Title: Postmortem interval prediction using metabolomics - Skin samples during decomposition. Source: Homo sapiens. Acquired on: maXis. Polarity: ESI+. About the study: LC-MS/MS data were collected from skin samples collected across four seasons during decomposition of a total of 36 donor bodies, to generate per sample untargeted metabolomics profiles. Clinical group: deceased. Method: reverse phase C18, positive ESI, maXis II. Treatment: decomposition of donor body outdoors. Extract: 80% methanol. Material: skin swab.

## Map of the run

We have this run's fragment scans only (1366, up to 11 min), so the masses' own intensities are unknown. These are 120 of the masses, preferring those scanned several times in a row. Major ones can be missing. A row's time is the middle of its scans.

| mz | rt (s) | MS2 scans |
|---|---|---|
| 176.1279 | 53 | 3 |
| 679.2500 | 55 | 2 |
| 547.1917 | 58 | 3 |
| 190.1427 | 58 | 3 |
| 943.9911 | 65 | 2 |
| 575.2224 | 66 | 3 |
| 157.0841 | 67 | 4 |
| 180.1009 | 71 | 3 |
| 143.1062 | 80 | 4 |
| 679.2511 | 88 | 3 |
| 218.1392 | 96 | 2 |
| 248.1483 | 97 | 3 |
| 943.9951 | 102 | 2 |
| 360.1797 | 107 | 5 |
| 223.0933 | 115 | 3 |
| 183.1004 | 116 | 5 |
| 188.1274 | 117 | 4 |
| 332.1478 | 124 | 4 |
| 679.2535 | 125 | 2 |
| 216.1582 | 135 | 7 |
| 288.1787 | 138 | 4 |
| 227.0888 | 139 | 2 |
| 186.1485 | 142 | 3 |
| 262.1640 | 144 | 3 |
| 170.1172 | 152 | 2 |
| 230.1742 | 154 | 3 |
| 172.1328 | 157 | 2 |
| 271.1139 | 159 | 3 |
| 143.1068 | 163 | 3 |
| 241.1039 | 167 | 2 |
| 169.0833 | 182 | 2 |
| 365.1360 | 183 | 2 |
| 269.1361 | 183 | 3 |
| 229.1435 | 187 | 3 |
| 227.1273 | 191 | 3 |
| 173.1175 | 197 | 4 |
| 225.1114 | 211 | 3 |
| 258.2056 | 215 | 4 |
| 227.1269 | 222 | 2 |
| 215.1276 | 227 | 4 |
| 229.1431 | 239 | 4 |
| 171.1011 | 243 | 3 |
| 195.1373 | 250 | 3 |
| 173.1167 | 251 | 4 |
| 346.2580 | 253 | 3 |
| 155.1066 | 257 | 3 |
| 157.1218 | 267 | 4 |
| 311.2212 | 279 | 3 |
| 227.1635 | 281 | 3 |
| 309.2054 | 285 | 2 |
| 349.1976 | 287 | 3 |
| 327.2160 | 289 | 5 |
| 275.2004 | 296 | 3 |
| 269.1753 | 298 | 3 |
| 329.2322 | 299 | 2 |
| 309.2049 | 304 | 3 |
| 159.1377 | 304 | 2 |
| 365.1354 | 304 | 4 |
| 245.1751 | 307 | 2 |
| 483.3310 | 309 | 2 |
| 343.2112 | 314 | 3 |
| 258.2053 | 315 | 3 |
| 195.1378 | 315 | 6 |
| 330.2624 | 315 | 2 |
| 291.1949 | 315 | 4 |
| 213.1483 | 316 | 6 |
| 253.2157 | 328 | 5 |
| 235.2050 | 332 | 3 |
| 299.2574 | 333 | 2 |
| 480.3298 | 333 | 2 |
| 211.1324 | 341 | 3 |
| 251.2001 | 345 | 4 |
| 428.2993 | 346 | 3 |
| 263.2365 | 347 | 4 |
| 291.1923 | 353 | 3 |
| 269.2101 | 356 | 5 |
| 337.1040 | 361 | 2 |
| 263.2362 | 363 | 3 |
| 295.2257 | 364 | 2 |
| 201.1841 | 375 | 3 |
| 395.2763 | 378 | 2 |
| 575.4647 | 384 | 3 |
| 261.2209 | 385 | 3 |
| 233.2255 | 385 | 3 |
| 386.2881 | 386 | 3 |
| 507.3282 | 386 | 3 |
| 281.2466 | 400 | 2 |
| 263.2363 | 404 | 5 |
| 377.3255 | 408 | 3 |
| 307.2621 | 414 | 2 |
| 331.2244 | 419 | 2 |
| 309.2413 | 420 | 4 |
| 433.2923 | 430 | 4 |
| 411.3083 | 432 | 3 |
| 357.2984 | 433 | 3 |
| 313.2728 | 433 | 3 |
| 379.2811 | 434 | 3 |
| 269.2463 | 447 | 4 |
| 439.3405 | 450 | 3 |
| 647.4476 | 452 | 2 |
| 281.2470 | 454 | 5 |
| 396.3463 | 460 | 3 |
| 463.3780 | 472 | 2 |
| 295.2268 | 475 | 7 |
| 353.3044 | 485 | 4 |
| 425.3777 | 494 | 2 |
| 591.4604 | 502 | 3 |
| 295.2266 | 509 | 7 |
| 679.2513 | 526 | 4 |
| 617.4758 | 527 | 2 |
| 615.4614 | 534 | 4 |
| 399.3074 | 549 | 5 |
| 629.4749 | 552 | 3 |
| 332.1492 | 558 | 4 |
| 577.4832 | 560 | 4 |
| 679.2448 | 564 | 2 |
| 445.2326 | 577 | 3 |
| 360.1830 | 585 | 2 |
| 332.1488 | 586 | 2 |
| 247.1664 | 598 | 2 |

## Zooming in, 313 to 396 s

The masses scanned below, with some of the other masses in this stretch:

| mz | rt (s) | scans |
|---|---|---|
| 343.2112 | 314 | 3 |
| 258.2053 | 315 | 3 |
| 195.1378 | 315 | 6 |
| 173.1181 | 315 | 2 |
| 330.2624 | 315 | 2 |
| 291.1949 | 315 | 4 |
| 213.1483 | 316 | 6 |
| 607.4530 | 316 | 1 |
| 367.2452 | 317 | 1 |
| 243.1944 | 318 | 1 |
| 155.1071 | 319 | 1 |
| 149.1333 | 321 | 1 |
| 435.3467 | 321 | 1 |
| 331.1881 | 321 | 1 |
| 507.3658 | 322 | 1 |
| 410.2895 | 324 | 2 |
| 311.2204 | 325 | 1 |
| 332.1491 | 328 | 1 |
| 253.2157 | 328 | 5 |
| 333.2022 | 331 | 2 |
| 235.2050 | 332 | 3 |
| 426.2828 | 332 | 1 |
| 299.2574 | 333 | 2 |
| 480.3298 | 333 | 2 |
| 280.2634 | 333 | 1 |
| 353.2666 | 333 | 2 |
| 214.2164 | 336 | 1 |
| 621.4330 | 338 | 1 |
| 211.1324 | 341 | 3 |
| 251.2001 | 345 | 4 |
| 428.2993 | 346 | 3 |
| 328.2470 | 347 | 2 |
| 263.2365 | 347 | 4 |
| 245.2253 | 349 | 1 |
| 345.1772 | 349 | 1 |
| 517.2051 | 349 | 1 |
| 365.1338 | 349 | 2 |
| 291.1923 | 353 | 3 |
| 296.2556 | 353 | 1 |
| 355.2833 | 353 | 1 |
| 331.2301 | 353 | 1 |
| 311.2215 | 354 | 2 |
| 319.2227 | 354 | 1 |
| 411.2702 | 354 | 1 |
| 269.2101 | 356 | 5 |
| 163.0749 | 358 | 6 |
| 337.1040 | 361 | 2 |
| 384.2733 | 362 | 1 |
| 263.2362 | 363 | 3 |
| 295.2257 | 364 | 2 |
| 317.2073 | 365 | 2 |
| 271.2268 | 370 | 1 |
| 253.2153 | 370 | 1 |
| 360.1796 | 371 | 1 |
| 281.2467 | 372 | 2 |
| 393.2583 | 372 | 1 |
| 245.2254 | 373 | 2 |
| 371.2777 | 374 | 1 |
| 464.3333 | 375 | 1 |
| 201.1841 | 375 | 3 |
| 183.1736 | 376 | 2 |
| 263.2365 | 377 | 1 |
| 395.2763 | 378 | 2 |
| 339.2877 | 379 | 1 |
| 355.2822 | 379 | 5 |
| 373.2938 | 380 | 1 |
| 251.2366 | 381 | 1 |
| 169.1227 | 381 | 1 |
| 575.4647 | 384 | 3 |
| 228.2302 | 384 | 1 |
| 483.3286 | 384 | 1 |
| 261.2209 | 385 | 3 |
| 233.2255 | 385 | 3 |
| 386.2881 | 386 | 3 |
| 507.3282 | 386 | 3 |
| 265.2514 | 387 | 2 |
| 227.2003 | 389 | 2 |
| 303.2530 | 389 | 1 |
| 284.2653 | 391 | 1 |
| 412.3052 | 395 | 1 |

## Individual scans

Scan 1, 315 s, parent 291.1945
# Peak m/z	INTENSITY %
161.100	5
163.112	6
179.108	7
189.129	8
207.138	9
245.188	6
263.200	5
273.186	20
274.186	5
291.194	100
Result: Ion formula C18H27O3+; adduct and structure open.
Peak formulas, by exact mass:
- 163.112 C11H15O+ loss of C7H12O2
- 179.108 C11H15O2+ loss of C7H12O
- 189.129 C13H17O+ loss of C5H10O2
- 207.138 C13H19O2+ loss of C5H8O
- 245.188 C17H25O+ loss of CH2O2
- 263.200 C17H27O2+ loss of CO
- 273.186 C18H25O2+ loss of H2O
- 291.194 C18H27O3+ (precursor)

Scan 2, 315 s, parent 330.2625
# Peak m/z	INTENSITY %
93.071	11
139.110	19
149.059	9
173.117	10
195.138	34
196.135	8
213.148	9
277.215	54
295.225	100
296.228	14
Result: Ion formula C18H36NO4+; adduct and structure open.
Peak formulas, by exact mass:
- 93.071 C7H9+
- 149.059 C9H9O2+
- 173.117 C9H17O3+ loss of C9H19NO
- 213.148 C12H21O3+ loss of C6H15NO
- 277.215 C18H29O2+ loss of 2 H2O + NH3
- 295.225 C18H31O3+ loss of H2O + NH3

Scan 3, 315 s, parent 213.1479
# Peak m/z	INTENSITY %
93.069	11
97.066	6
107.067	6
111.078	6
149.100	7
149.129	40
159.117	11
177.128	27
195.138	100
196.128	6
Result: C12H21O3+; most likely C12H20O3 as [M+H]+. No structure assigned. A better scan would help confirm this.
Peak formulas, by exact mass:
- 93.069 C7H9+ loss of C5H12O3
- 97.066 C6H9O+ loss of C6H12O2
- 159.117 C12H15+ loss of 3 H2O
- 177.128 C12H17O+ loss of 2 H2O
- 195.138 C12H19O2+ loss of H2O

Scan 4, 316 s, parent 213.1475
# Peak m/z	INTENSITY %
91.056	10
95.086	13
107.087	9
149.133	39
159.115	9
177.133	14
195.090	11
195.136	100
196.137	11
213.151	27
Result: C12H21O3+; most likely C12H20O3 as [M+H]+. No structure assigned.
Peak formulas, by exact mass:
- 95.086 C7H11+ loss of C5H10O3
- 107.087 C8H11+ loss of C4H10O3
- 149.133 C11H17+ loss of CH2O2 + H2O
- 159.115 C12H15+ loss of 3 H2O
- 195.136 C12H19O2+ loss of H2O
- 213.151 C12H21O3+ (precursor)

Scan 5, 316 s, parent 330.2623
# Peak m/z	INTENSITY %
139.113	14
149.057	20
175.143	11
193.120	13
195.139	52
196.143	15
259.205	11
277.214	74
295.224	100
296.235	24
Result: Tentative composition C18H36NO4+.
Peak formulas, by exact mass:
- 139.113 C9H15O+ loss of C9H21NO3
- 259.205 C18H27O+
- 277.214 C18H29O2+ loss of 2 H2O + NH3
- 295.224 C18H31O3+ loss of H2O + NH3

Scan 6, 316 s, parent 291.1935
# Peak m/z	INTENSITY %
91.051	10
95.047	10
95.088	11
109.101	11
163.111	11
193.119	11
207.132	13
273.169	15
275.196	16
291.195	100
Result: Ion formula C18H27O3+; adduct and structure open. A better scan would help confirm this.

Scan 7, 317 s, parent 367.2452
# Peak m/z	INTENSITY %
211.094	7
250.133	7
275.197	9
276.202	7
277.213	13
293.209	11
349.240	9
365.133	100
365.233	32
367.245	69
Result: Tentative composition C19H36NaO5+. The call may need more than this one scan.

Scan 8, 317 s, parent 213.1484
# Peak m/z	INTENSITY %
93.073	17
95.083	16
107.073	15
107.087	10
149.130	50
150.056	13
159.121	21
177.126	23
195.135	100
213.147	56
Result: Ion formula C12H21O3+; adduct and structure open. A better scan would help confirm this.

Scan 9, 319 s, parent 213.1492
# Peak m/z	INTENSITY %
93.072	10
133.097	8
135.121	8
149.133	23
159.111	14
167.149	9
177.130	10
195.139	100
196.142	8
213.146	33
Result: C12H21O3+; most likely C12H20O3 as [M+H]+. No structure assigned.
Peak formulas, by exact mass:
- 93.072 C7H9+ loss of C5H12O3
- 149.133 C11H17+ loss of CH2O2 + H2O
- 195.139 C12H19O2+ loss of H2O

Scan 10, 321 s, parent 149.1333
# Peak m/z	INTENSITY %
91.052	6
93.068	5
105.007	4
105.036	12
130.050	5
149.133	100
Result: Tentative composition C11H17+. May be an in-source fragment.

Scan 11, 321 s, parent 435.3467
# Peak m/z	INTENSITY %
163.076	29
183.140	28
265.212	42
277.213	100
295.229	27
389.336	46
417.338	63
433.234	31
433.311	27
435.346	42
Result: Precursor loses H2O to 417.338.

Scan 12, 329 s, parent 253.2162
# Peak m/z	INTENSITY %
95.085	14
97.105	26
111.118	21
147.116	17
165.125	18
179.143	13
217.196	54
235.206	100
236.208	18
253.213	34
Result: Ion formula C16H29O2+; adduct and structure open.
Peak formulas, by exact mass:
- 95.085 C7H11+ loss of C9H18O2
- 111.118 C8H15+ loss of C8H14O2
- 179.143 C12H19O+ loss of C4H10O
- 217.196 C16H25+ loss of 2 H2O
- 235.206 C16H27O+ loss of H2O

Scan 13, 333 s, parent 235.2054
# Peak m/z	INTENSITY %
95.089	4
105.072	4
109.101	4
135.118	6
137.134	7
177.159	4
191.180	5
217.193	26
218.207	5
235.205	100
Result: Ion formula C16H27O+; adduct and structure open.
Peak formulas, by exact mass:
- 109.101 C8H13+ loss of C8H14O
- 135.118 C10H15+ loss of C6H12O
- 137.134 C10H17+ loss of C6H10O
- 191.180 C14H23+ loss of C2H4O
- 217.193 C16H25+ loss of H2O
- 235.205 C16H27O+ (precursor)

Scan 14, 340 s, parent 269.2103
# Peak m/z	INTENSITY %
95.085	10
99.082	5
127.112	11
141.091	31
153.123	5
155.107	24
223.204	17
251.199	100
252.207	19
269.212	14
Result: C16H29O3+; most likely C16H28O3 as [M+H]+. No structure assigned.
Peak formulas, by exact mass:
- 95.085 C7H11+ loss of C9H18O3
- 99.082 C6H11O+ loss of C10H18O2
- 127.112 C8H15O+ loss of C8H14O2
- 141.091 C8H13O2+ loss of C8H16O
- 155.107 C9H15O2+ loss of C7H14O
- 223.204 C15H27O+ loss of CH2O2
- 251.199 C16H27O2+ loss of H2O
- 269.212 C16H29O3+ (precursor)

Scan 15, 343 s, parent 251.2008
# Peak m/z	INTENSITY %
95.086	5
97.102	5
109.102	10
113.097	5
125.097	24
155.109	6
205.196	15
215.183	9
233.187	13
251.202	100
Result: Ion formula C16H27O2+; adduct and structure open.
Peak formulas, by exact mass:
- 95.086 C7H11+ loss of C9H16O2
- 97.102 C7H13+ loss of C9H14O2
- 109.102 C8H13+ loss of C8H14O2
- 113.097 C7H13O+ loss of C9H14O
- 125.097 C8H13O+ loss of C8H14O
- 205.196 C15H25+ loss of CH2O2
- 251.202 C16H27O2+ (precursor)

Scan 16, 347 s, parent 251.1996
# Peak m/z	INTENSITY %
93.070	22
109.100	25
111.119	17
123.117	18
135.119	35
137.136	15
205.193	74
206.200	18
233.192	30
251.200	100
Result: Ion formula C16H27O2+; adduct and structure open.
Peak formulas, by exact mass:
- 93.070 C7H9+ loss of C9H18O2
- 109.100 C8H13+ loss of C8H14O2
- 123.117 C9H15+ loss of C7H12O2
- 205.193 C15H25+ loss of CH2O2
- 233.192 C16H25O+ loss of H2O
- 251.200 C16H27O2+ (precursor)

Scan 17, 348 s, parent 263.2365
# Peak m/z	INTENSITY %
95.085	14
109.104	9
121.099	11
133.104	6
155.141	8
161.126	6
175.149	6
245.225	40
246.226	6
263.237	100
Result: Ion formula C18H31O+; adduct and structure open.
Peak formulas, by exact mass:
- 95.085 C7H11+ loss of C11H20O
- 175.149 C13H19+ loss of C5H12O
- 245.225 C18H29+ loss of H2O
- 263.237 C18H31O+ (precursor)

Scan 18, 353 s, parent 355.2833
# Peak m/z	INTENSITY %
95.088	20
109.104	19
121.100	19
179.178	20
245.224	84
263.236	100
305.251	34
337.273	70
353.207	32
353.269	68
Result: Level 3: C21H38O4 | [M+H]+ | MG 18:2 or isomer.
Peak formulas, by exact mass:
- 121.100 C9H13+
- 179.178 C13H23+ loss of C8H16O4
- 245.224 C18H29+
- 263.236 C18H31O+ loss of C3H8O3
- 337.273 C21H37O3+ loss of H2O

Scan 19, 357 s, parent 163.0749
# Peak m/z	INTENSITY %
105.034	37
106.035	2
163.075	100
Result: Ion formula C10H11O2+; adduct and structure open. May be an in-source fragment.
Peak formulas, by exact mass:
- 105.034 C7H5O+ loss of C3H6O
- 163.075 C10H11O2+ (precursor)

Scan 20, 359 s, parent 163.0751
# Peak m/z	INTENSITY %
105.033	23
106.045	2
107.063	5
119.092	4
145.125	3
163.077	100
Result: Tentative composition C10H11O2+. May be an in-source fragment.
Peak formulas, by exact mass:
- 105.033 C7H5O+ loss of C3H6O
- 163.077 C10H11O2+ (precursor)

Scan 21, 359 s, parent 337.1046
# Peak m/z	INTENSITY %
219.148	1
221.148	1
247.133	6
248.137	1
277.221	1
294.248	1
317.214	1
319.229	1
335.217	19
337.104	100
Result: Tentative composition C18H18NaO5+. Another ion of the same compound would help confirm this.

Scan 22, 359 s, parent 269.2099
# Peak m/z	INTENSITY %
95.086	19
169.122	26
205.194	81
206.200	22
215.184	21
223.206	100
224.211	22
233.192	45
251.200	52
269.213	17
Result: Ion formula C16H29O3+; adduct and structure open.
Peak formulas, by exact mass:
- 95.086 C7H11+ loss of C9H18O3
- 169.122 C10H17O2+ loss of C6H12O
- 205.194 C15H25+ loss of CH2O2 + H2O
- 223.206 C15H27O+ loss of CH2O2
- 233.192 C16H25O+ loss of 2 H2O
- 251.200 C16H27O2+ loss of H2O
- 269.213 C16H29O3+ (precursor)

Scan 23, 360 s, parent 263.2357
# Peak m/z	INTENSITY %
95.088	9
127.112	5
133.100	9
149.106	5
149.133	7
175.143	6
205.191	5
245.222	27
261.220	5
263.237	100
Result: Ion formula C18H31O+; adduct and structure open.

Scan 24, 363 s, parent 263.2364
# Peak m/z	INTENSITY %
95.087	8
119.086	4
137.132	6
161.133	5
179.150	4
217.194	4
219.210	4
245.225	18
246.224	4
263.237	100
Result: Ion formula C18H31O+; adduct and structure open.
Peak formulas, by exact mass:
- 95.087 C7H11+ loss of C11H20O
- 119.086 C9H11+ loss of C9H20O
- 137.132 C10H17+ loss of C8H14O
- 161.133 C12H17+ loss of C6H14O
- 217.194 C16H25+ loss of C2H6O
- 219.210 C16H27+ loss of C2H4O
- 245.225 C18H29+ loss of H2O
- 263.237 C18H31O+ (precursor)

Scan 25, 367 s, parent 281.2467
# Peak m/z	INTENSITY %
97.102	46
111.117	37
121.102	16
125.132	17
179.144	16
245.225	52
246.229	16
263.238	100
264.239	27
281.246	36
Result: C18H33O2+; most likely C18H32O2 as [M+H]+. No structure assigned. Likely class: Fatty Acyls.
Peak formulas, by exact mass:
- 97.102 C7H13+ loss of C11H20O2
- 111.117 C8H15+ loss of C10H18O2
- 121.102 C9H13+ loss of C9H20O2
- 125.132 C9H17+ loss of C9H16O2
- 179.144 C12H19O+ loss of C6H14O
- 245.225 C18H29+ loss of 2 H2O
- 263.238 C18H31O+ loss of H2O
- 281.246 C18H33O2+ (precursor)

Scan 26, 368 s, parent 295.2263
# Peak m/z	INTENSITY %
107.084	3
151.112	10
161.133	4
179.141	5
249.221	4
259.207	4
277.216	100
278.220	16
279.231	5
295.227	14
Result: Likely the lipid FA 18:3;O (C18H30O3, [M+H]+).
Peak formulas, by exact mass:
- 151.112 C10H15O+ loss of C8H16O2
- 249.221 C17H29O+ loss of CH2O2
- 277.216 C18H29O2+ loss of H2O
- 295.227 C18H31O3+ (precursor)

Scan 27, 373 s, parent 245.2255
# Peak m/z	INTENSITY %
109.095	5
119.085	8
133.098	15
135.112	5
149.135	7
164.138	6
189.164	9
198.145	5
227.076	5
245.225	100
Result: Tentative composition C18H29+. Another ion of the same compound would help confirm this.

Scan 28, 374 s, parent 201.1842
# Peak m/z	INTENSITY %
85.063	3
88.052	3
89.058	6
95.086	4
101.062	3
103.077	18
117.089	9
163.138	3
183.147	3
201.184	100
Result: C12H25O2+; most likely C12H24O2 as [M+H]+. No structure assigned.
Peak formulas, by exact mass:
- 85.063 C5H9O+ loss of C7H16O
- 95.086 C7H11+
- 103.077 C5H11O2+ loss of C7H14
- 201.184 C12H25O2+ (precursor)
Possible structures for C12H24O2 [M+H]+ (probability):
- 0.32 Methyl undecanoate, CCCCCCCCCCC(=O)OC
- 0.10 Decyl acetate, CCCCCCCCCCOC(C)=O
- 0.58 other

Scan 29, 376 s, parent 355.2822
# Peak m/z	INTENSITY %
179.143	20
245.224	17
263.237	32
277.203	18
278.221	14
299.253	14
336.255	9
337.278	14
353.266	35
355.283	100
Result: Tentative composition C21H39O4+.

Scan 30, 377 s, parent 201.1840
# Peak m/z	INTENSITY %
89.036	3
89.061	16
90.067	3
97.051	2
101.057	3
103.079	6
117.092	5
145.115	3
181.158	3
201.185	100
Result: C12H25O2+; most likely C12H24O2 as [M+H]+. No structure assigned.

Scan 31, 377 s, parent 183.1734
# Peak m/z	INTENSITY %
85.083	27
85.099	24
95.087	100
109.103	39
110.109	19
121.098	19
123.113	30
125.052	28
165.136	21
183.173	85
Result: C12H23O+; most likely C12H22O as [M+H]+. No structure assigned.

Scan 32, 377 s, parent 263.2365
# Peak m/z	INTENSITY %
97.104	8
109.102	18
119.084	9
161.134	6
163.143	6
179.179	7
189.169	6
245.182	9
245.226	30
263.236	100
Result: Ion formula C18H31O+; adduct and structure open.

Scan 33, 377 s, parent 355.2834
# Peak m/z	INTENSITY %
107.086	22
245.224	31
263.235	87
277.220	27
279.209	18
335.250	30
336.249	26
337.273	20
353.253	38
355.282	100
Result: Tentative composition C21H39O4+.

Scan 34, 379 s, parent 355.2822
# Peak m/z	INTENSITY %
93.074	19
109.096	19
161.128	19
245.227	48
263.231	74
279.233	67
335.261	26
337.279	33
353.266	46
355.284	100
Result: Tentative composition C21H39O4+.

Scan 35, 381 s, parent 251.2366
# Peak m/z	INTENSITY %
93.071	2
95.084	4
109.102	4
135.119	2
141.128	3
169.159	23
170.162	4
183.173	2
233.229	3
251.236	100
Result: Ion formula C17H31O+; adduct and structure open.
Peak formulas, by exact mass:
- 93.071 C7H9+ loss of C10H22O
- 95.084 C7H11+ loss of C10H20O
- 109.102 C8H13+ loss of C9H18O
- 135.119 C10H15+ loss of C7H16O
- 141.128 C9H17O+ loss of C8H14
- 169.159 C11H21O+ loss of C6H10
- 183.173 C12H23O+ loss of C5H8
- 233.229 C17H29+ loss of H2O
- 251.236 C17H31O+ (precursor)

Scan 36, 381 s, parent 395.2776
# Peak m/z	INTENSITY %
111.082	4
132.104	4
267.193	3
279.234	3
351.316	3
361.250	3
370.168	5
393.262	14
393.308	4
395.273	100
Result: Tentative composition C21H40NaO5+. Another ion of the same compound would help confirm this.

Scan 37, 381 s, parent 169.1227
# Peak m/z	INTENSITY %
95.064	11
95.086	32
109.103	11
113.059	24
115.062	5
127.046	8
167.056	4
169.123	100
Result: C10H17O2+; most likely C10H16O2 as [M+H]+. No structure assigned.
Peak formulas, by exact mass:
- 95.086 C7H11+ loss of C3H6O2
- 113.059 C6H9O2+ loss of C4H8
- 169.123 C10H17O2+ (precursor)
Possible structures for C10H16O2 [M+H]+ (probability):
- 0.46 Ascaridole, CC(C)C12C=CC(C)(CC1)OO2
- 0.05 methyl 2-(4,4-dimethylcyclopent-2-en-1-yl)acetate, COC(=O)CC1C=CC(C)(C)C1
- 0.04 methyl 2-(1,2-dimethylcyclopent-2-en-1-yl)acetate, COC(=O)CC1(C)CCC=C1C
- 0.45 other

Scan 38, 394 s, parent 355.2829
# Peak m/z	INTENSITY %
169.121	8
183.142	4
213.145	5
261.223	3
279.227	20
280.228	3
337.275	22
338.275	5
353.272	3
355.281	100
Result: Tentative composition C21H39O4+.

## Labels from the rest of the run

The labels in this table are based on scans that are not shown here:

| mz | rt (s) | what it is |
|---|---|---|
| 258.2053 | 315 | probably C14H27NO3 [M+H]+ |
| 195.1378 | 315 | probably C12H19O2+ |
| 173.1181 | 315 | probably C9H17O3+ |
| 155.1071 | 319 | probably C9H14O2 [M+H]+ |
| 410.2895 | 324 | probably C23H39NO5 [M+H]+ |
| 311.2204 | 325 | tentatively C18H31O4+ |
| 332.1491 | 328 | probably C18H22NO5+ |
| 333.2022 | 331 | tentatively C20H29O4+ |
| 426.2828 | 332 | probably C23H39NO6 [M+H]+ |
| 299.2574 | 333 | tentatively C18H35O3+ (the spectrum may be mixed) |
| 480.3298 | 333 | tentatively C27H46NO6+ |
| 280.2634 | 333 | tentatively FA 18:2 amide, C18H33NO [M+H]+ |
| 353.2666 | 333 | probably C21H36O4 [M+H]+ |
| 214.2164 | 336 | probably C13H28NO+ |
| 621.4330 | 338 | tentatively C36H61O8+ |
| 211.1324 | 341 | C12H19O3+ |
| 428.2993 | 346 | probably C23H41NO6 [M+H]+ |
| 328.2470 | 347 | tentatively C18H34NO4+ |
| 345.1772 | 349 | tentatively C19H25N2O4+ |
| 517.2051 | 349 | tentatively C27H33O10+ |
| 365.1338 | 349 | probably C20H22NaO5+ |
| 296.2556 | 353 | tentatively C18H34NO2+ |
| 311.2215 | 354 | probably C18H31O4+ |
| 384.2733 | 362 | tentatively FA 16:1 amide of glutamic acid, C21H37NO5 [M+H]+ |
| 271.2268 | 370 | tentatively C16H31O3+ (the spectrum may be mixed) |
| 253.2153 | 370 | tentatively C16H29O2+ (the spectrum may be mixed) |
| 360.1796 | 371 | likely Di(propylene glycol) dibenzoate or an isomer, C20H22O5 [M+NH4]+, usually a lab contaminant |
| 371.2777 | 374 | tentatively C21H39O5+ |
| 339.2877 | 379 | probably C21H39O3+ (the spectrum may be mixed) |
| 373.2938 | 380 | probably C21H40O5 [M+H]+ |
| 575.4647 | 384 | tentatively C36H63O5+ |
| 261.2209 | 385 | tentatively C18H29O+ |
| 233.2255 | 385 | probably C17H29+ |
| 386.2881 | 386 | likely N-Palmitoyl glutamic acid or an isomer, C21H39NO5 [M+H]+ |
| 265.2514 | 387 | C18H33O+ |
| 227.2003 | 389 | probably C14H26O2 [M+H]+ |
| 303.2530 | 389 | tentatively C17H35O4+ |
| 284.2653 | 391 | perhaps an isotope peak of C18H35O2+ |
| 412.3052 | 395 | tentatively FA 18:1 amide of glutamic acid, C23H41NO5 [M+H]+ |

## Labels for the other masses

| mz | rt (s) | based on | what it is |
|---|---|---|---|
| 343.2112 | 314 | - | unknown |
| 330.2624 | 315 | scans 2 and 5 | C18H36NO4+ |
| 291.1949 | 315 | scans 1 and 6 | C18H27O3+ |
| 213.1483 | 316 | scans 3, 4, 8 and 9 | probably C12H20O3 [M+H]+ |
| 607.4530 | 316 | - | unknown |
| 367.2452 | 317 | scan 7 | tentatively C19H36NaO5+ |
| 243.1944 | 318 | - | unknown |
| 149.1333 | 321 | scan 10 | tentatively C11H17+ |
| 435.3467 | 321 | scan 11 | unknown |
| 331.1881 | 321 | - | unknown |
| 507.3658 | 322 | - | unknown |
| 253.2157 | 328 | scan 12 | C16H29O2+ |
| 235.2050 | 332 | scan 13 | C16H27O+ |
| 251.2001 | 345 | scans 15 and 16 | C16H27O2+ |
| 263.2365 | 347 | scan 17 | C18H31O+ |
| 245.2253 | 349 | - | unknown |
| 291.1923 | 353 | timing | probably [M+Na]+ of the molecule that gives 269.2101 (C16H28O3) |
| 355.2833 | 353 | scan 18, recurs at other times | tentatively MG 18:2 or an isomer, C21H38O4 [M+H]+ (perhaps background, or a peak's tail) |
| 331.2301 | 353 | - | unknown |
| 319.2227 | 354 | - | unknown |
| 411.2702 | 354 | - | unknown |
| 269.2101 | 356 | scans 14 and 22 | probably C16H28O3 [M+H]+ |
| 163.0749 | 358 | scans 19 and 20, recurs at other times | C10H11O2+ (perhaps background, or a peak's tail) |
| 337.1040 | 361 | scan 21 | tentatively C18H18NaO5+ |
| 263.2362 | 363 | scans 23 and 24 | probably C18H31O+ |
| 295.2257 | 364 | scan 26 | likely FA 18:3;O, C18H30O3 [M+H]+ |
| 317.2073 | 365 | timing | probably [M+Na]+ of the molecule that gives 295.2257 (likely FA 18:3;O) |
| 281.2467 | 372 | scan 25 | probably C18H32O2 [M+H]+ |
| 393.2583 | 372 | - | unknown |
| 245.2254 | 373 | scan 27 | tentatively C18H29+ |
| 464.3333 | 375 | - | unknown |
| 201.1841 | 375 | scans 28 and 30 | probably C12H24O2 [M+H]+ |
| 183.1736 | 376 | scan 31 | probably C12H22O [M+H]+ |
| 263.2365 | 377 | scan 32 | probably C18H31O+ |
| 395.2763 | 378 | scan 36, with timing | probably [M+Na]+ of the molecule that gives 373.2938 (C21H40O5) |
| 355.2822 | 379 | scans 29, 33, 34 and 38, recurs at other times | tentatively C21H39O4+ (perhaps background, or a peak's tail) |
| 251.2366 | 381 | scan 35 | C17H31O+ |
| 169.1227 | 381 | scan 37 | probably C10H16O2 [M+H]+ |
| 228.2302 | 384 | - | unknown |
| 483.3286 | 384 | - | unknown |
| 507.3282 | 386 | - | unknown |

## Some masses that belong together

- At 356 s, 2 masses probably come from one molecule, C16H28O3: 269.2101 [M+H]+ and 291.1923 [M+Na]+.
- At 364 s, 2 masses probably come from one molecule, likely FA 18:3;O (C18H30O3): 295.2257 [M+H]+ and 317.2073 [M+Na]+.
- At 380 s, 2 masses probably come from one molecule, C21H40O5: 373.2938 [M+H]+ and 395.2763 [M+Na]+.